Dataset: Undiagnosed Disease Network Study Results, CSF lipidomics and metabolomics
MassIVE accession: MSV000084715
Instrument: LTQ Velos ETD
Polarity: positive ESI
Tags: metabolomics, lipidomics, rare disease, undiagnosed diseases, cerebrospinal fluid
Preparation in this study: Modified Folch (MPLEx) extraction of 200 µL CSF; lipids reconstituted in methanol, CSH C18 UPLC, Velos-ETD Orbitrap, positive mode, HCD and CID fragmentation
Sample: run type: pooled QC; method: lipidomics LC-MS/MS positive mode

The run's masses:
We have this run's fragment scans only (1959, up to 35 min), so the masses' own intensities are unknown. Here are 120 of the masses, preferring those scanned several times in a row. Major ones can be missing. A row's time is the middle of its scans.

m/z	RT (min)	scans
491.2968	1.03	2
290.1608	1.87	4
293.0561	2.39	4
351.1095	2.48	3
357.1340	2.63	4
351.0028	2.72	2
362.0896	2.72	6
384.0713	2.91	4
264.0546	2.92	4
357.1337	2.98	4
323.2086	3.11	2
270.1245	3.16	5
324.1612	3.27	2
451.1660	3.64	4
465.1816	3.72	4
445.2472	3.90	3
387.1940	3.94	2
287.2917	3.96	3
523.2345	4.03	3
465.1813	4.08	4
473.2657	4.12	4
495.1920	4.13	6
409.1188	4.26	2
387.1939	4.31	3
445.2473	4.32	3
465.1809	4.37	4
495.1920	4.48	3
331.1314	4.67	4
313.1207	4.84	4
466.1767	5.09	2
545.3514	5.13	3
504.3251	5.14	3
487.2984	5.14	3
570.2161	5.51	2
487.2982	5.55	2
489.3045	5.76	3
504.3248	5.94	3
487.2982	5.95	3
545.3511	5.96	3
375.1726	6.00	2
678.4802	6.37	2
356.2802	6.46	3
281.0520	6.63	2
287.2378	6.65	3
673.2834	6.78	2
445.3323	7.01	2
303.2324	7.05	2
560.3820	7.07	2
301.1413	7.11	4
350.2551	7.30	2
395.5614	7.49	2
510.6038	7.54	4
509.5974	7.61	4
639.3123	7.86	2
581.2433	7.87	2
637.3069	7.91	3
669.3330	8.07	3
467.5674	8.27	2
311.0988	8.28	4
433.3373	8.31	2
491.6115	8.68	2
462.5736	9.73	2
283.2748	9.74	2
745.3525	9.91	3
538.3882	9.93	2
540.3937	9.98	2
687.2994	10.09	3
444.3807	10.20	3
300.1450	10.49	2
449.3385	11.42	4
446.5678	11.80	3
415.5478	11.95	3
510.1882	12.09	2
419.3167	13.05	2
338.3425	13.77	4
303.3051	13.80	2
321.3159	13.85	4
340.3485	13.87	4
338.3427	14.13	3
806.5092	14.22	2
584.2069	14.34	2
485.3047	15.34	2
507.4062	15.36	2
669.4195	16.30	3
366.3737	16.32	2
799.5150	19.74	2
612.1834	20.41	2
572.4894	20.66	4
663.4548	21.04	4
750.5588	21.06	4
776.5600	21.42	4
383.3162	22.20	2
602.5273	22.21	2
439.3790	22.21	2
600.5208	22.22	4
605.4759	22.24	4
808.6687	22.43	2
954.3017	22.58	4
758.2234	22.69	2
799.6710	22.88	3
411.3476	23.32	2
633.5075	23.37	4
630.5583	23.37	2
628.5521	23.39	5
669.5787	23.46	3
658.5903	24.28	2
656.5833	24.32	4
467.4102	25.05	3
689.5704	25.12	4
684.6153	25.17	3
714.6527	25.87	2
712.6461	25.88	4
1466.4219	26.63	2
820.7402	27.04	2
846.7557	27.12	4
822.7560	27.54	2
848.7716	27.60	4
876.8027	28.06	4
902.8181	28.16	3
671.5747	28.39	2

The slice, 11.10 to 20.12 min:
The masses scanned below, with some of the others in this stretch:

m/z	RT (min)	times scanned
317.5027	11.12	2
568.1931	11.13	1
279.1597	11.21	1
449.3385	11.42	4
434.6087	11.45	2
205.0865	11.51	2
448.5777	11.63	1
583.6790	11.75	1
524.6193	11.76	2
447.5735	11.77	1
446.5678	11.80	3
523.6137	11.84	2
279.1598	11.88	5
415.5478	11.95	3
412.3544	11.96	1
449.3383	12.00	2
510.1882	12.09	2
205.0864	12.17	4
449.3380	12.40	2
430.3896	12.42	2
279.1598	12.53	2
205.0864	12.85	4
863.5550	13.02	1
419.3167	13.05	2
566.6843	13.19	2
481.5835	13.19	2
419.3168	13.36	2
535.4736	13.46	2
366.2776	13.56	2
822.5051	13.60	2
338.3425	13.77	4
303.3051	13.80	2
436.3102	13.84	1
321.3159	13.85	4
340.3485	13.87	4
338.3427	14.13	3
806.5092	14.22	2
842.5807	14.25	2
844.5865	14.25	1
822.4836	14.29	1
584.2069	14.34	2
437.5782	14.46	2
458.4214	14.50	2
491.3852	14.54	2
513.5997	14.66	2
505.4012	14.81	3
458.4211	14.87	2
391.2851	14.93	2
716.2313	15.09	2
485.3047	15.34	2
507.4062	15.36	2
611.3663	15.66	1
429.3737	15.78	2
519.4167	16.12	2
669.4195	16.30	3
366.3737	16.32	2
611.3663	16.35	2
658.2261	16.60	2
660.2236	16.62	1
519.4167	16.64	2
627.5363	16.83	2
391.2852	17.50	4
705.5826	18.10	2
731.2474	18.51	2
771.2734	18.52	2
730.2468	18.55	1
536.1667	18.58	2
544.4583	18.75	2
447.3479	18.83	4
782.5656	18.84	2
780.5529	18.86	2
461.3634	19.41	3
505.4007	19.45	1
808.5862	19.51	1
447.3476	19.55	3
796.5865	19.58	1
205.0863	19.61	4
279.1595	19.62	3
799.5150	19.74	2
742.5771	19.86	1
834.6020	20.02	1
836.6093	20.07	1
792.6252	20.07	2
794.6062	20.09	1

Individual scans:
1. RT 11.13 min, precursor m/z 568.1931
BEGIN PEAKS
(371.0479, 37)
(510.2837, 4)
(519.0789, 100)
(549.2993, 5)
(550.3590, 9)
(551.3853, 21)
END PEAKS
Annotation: Reads as siloxane background ion. A better scan would help confirm this. Estimated probability 0.93.

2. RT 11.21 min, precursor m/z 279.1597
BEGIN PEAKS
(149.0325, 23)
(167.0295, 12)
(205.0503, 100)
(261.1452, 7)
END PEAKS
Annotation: The ion is C16H23O4+. A better scan would help confirm this. Some main peaks are unassigned, so the spectrum may be mixed.

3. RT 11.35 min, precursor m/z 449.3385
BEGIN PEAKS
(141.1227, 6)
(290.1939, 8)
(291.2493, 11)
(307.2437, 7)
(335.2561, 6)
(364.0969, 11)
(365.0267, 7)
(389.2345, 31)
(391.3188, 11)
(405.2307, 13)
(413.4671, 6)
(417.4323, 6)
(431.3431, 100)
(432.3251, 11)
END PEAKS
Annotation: Best ion formula, uncertain: C26H45N2O4+. A better scan would help confirm this. Some main peaks are unassigned, so the spectrum may be mixed.

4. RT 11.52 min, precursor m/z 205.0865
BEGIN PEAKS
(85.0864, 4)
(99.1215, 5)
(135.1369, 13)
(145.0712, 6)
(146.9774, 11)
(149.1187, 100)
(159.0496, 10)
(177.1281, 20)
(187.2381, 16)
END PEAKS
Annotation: Best ion formula, uncertain: C12H13O3+. A better scan would help confirm this. Some main peaks are unassigned, so the spectrum may be mixed.

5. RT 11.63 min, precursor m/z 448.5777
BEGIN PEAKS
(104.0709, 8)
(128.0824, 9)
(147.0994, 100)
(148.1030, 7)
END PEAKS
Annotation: Small ions: 128.0824 C5H10N3O+, 104.0709 C4H10NO2+. Formula: undetermined. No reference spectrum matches.

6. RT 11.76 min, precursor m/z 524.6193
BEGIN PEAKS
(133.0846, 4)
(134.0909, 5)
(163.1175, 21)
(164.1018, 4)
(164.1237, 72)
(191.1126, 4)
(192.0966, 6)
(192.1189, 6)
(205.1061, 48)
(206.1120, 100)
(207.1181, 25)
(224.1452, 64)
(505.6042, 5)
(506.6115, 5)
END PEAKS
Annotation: Reads as inorganic or metal-containing ion. A better scan would help confirm this. Estimated probability 0.78.

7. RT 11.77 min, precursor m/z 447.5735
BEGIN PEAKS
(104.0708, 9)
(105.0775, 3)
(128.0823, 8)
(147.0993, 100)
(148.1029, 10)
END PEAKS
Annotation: Small ions: 128.0823 C5H10N3O+, 104.0708 C4H10NO2+. Formula: undetermined. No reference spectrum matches.

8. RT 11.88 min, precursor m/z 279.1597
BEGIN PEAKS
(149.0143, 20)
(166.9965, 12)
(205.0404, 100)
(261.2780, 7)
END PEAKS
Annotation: The ion is C16H23O4+. A better scan would help confirm this. Some main peaks are unassigned, so the spectrum may be mixed.

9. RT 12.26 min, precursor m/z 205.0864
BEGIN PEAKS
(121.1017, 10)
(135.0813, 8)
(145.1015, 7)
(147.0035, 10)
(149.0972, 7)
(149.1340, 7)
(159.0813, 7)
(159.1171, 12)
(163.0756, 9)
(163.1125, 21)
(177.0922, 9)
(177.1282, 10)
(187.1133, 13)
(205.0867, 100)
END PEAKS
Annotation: Best ion formula, uncertain: C12H13O3+. A better scan would help confirm this.

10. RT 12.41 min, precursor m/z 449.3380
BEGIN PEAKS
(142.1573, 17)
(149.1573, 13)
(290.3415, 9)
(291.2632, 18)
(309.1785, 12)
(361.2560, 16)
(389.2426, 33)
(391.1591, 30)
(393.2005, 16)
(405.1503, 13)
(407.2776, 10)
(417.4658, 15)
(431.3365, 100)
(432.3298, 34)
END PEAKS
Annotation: Best ion formula, uncertain: C26H45N2O4+. A better scan would help confirm this. Some main peaks are unassigned, so the spectrum may be mixed.

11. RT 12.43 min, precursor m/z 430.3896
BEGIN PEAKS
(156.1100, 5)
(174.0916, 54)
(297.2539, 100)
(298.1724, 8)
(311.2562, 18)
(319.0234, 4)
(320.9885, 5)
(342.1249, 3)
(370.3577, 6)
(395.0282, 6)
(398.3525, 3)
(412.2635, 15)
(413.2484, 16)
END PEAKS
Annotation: Best ion formula, uncertain: C25H52NO4+.

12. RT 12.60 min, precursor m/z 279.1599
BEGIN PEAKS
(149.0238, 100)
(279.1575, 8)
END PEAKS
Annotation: C16H23O4+; most likely C16H22O4 as [M+H]+. No structure assigned. Estimated probability 0.90. Class: Benzene and substituted derivatives. A better scan would help confirm this.
Peaks: 149.0238 C8H5O3+ loss of C8H18O; 279.1575 precursor
Possible structures for C16H22O4 [M+H]+ (probability): Dibutyl phthalate, CCCCOC(=O)c1ccccc1C(=O)OCCCC (0.47); Octyl hydrogen phthalate, CCCCCCCCOC(=O)c1ccccc1C(=O)O (0.04); Diisobutyl phthalate, CC(C)COC(=O)c1ccccc1C(=O)OCC(C)C (0.03); something else (0.46)

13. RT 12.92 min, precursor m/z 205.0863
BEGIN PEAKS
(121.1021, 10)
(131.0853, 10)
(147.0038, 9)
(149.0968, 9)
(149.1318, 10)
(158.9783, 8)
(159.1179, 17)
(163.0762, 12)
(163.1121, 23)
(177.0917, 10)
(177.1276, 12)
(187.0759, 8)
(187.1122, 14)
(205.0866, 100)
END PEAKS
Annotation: Best ion formula, uncertain: C12H13O3+. A better scan would help confirm this.

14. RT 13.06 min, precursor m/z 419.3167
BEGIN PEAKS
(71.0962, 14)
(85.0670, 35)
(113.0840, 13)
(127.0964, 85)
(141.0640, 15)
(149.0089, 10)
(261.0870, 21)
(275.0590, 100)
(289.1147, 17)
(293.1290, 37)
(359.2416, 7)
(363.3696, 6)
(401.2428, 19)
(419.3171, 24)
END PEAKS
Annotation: The ion is C26H43O4+. A better scan would help confirm this. Some main peaks are unassigned, so the spectrum may be mixed.

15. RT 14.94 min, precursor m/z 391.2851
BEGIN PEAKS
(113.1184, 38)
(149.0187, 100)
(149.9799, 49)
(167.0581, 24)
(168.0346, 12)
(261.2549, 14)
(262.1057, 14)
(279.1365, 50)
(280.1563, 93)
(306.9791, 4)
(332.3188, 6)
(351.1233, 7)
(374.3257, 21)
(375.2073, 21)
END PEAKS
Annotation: Best ion formula, uncertain: C24H39O4+. Some main peaks are unassigned, so the spectrum may be mixed.

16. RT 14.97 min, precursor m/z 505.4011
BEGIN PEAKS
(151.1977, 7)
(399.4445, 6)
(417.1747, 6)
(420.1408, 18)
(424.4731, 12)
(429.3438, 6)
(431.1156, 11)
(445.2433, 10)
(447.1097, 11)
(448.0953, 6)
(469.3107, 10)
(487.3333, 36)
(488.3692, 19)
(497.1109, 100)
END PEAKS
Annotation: Best ion formula, uncertain: C30H53N2O4+.

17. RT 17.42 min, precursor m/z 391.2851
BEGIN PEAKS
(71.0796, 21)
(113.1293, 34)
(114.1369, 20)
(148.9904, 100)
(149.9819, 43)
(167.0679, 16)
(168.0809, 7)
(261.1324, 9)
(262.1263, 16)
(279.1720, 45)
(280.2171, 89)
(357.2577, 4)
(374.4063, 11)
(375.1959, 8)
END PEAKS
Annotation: Best ion formula, uncertain: C24H39O4+. A better scan would help confirm this. Some main peaks are unassigned, so the spectrum may be mixed.

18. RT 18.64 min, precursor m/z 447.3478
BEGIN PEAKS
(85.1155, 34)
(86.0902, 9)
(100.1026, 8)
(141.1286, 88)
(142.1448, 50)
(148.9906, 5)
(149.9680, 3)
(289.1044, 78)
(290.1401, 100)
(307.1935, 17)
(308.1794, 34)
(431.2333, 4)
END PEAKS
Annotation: Best ion formula, uncertain: C28H47O4+. Some main peaks are unassigned, so the spectrum may be mixed.

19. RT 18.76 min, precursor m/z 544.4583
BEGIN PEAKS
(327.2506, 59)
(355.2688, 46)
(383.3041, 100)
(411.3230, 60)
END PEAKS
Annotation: Best ion formula, uncertain: C31H62NO6+.

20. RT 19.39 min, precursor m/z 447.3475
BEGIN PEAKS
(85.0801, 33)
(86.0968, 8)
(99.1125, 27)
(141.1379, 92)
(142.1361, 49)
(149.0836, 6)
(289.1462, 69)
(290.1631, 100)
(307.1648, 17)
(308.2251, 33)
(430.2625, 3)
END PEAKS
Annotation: Best ion formula, uncertain: C28H47O4+. A better scan would help confirm this. Some main peaks are unassigned, so the spectrum may be mixed.

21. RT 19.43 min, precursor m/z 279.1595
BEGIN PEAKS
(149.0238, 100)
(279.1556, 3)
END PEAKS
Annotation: C16H23O4+; most likely C16H22O4 as [M+H]+. No structure assigned. Estimated probability 0.90. Class: Benzene and substituted derivatives.
Peaks: 149.0238 C8H5O3+ loss of C8H18O

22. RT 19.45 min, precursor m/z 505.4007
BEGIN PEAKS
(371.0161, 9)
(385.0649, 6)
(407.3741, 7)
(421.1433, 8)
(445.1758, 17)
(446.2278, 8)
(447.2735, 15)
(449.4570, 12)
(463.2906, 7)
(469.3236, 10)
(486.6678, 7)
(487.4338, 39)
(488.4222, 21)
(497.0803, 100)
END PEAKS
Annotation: Best ion formula, uncertain: C30H53N2O4+. A better scan would help confirm this. Some main peaks are unassigned, so the spectrum may be mixed.

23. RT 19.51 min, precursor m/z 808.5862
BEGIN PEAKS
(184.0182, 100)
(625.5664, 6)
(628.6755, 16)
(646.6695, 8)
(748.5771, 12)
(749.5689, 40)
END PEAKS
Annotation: Best ion formula, uncertain: C46H83NO8P+. Some main peaks are unassigned, so the spectrum may be mixed.

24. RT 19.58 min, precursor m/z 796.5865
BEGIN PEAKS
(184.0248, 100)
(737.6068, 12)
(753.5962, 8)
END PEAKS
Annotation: Best ion formula, uncertain: C45H83NO8P+. Estimated probability 0.80. Class: Glycerophospholipids.
Peaks: 184.0248 C7H6NO5+

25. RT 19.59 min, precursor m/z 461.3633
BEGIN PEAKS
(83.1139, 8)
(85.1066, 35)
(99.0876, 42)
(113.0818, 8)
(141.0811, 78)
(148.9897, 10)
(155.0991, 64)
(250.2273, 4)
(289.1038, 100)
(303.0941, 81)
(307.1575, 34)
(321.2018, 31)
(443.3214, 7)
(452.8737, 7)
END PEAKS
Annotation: Best ion formula, uncertain: C29H49O4+. A better scan would help confirm this. Some main peaks are unassigned, so the spectrum may be mixed.

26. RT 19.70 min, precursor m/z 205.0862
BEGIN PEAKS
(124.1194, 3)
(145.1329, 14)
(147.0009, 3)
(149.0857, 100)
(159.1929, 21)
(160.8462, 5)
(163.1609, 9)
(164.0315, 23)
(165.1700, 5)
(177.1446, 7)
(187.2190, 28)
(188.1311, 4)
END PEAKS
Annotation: Best ion formula, uncertain: C12H13O3+. A better scan would help confirm this. Some main peaks are unassigned, so the spectrum may be mixed.

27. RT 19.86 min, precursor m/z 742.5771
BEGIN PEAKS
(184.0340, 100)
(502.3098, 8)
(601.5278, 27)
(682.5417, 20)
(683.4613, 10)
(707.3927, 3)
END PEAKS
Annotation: Best ion formula, uncertain: C42H81NO7P+. A better scan would help confirm this. Some main peaks are unassigned, so the spectrum may be mixed.

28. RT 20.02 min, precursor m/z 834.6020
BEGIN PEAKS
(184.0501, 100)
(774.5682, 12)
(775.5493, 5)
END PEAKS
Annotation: Best ion formula, uncertain: C48H85NO8P+. A better scan would help confirm this. Estimated probability 0.75.

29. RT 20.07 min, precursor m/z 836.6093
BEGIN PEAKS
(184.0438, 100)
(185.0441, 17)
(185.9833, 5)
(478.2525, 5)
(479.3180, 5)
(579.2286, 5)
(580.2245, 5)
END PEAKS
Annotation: Best ion formula, uncertain: C44H86NO13+. A better scan would help confirm this.

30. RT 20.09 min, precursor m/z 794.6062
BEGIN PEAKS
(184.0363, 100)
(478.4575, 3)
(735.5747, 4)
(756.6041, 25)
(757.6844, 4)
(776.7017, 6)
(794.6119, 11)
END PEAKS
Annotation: Best ion formula, uncertain: C46H85NO7P+. This ion alone may not settle the call.

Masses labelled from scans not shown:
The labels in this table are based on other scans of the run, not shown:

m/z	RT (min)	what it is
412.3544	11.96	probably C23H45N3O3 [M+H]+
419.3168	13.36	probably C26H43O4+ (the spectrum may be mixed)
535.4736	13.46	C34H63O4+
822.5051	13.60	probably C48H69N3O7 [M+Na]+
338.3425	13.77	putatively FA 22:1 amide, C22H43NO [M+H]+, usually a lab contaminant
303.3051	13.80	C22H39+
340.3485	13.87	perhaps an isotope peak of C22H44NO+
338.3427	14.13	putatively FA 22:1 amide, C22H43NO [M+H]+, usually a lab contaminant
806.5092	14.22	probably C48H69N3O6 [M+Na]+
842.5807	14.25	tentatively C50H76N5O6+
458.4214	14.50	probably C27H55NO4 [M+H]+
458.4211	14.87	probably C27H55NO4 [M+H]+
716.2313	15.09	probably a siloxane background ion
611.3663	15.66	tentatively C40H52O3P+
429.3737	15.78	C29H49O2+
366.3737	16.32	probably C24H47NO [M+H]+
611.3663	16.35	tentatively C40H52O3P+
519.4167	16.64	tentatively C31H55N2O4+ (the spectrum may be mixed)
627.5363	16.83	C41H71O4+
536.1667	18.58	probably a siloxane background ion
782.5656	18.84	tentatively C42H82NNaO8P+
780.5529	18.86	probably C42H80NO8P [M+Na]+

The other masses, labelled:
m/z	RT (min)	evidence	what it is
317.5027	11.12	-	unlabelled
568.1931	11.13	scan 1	probably a siloxane background ion
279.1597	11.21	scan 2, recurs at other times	probably C16H23O4+ (the spectrum may be mixed) (perhaps background, or a peak's tail)
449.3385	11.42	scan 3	tentatively C26H45N2O4+ (the spectrum may be mixed)
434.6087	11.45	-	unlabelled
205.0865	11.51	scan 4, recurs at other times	tentatively C12H13O3+ (the spectrum may be mixed) (perhaps background, or a peak's tail)
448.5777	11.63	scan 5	unlabelled
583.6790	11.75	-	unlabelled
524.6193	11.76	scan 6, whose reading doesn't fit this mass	unlabelled
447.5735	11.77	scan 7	unlabelled
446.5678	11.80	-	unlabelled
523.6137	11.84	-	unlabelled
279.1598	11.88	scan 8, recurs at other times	probably C16H23O4+ (the spectrum may be mixed) (perhaps background, or a peak's tail)
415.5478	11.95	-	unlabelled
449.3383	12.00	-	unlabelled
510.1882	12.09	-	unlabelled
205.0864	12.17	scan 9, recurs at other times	tentatively C12H13O3+ (perhaps background, or a peak's tail)
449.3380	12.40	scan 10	tentatively C26H45N2O4+ (the spectrum may be mixed)
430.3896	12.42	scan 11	tentatively C25H52NO4+
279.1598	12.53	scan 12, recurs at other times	probably C16H22O4 [M+H]+ (perhaps background, or a peak's tail)
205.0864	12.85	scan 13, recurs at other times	tentatively C12H13O3+ (perhaps background, or a peak's tail)
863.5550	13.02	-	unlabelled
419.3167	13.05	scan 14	probably C26H43O4+ (the spectrum may be mixed)
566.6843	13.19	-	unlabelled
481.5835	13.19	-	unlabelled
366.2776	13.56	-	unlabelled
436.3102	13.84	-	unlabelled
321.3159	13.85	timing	probably [M+H-NH3]+ of the molecule that gives 338.3425 (putatively FA 22:1 amide), usually a lab contaminant
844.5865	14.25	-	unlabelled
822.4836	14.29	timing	probably [M+K]+ of the molecule that gives 806.5092 (C48H69N3O6)
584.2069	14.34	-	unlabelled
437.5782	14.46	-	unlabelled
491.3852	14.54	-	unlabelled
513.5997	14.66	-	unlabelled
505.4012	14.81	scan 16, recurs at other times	tentatively C30H53N2O4+ (perhaps background, or a peak's tail)
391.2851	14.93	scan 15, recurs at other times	tentatively C24H39O4+ (the spectrum may be mixed) (perhaps background, or a peak's tail)
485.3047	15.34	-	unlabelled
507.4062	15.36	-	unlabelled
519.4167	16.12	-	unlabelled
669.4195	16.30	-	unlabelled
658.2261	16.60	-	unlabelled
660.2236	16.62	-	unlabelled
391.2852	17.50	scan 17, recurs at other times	tentatively C24H39O4+ (the spectrum may be mixed) (perhaps background, or a peak's tail)
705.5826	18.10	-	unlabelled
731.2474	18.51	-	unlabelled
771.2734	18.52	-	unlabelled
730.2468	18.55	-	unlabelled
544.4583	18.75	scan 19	tentatively C31H62NO6+
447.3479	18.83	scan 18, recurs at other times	tentatively C28H47O4+ (the spectrum may be mixed) (perhaps background, or a peak's tail)
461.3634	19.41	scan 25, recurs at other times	tentatively C29H49O4+ (the spectrum may be mixed) (perhaps background, or a peak's tail)
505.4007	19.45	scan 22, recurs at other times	tentatively C30H53N2O4+ (the spectrum may be mixed) (perhaps background, or a peak's tail)
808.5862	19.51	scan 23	tentatively C46H83NO8P+ (the spectrum may be mixed)
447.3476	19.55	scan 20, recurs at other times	tentatively C28H47O4+ (the spectrum may be mixed) (perhaps background, or a peak's tail)
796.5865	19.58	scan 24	tentatively C45H83NO8P+
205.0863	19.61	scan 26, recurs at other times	tentatively C12H13O3+ (the spectrum may be mixed) (perhaps background, or a peak's tail)
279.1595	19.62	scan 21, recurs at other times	probably C16H22O4 [M+H]+ (perhaps background, or a peak's tail)
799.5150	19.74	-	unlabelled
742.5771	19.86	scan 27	tentatively C42H81NO7P+ (the spectrum may be mixed)
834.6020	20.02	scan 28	tentatively C48H85NO8P+
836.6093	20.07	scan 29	tentatively C44H86NO13+
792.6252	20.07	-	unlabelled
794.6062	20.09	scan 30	tentatively C46H85NO7P+

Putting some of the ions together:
- At 13.77 min, 2 masses probably come from one molecule, putatively FA 22:1 amide (C22H43NO), usually a lab contaminant: 338.3425 [M+H]+ and 321.3159 [M+H-NH3]+.
- At 14.22 min, 2 masses probably come from one molecule, C48H69N3O6: 806.5092 [M+Na]+ and 822.4836 [M+K]+.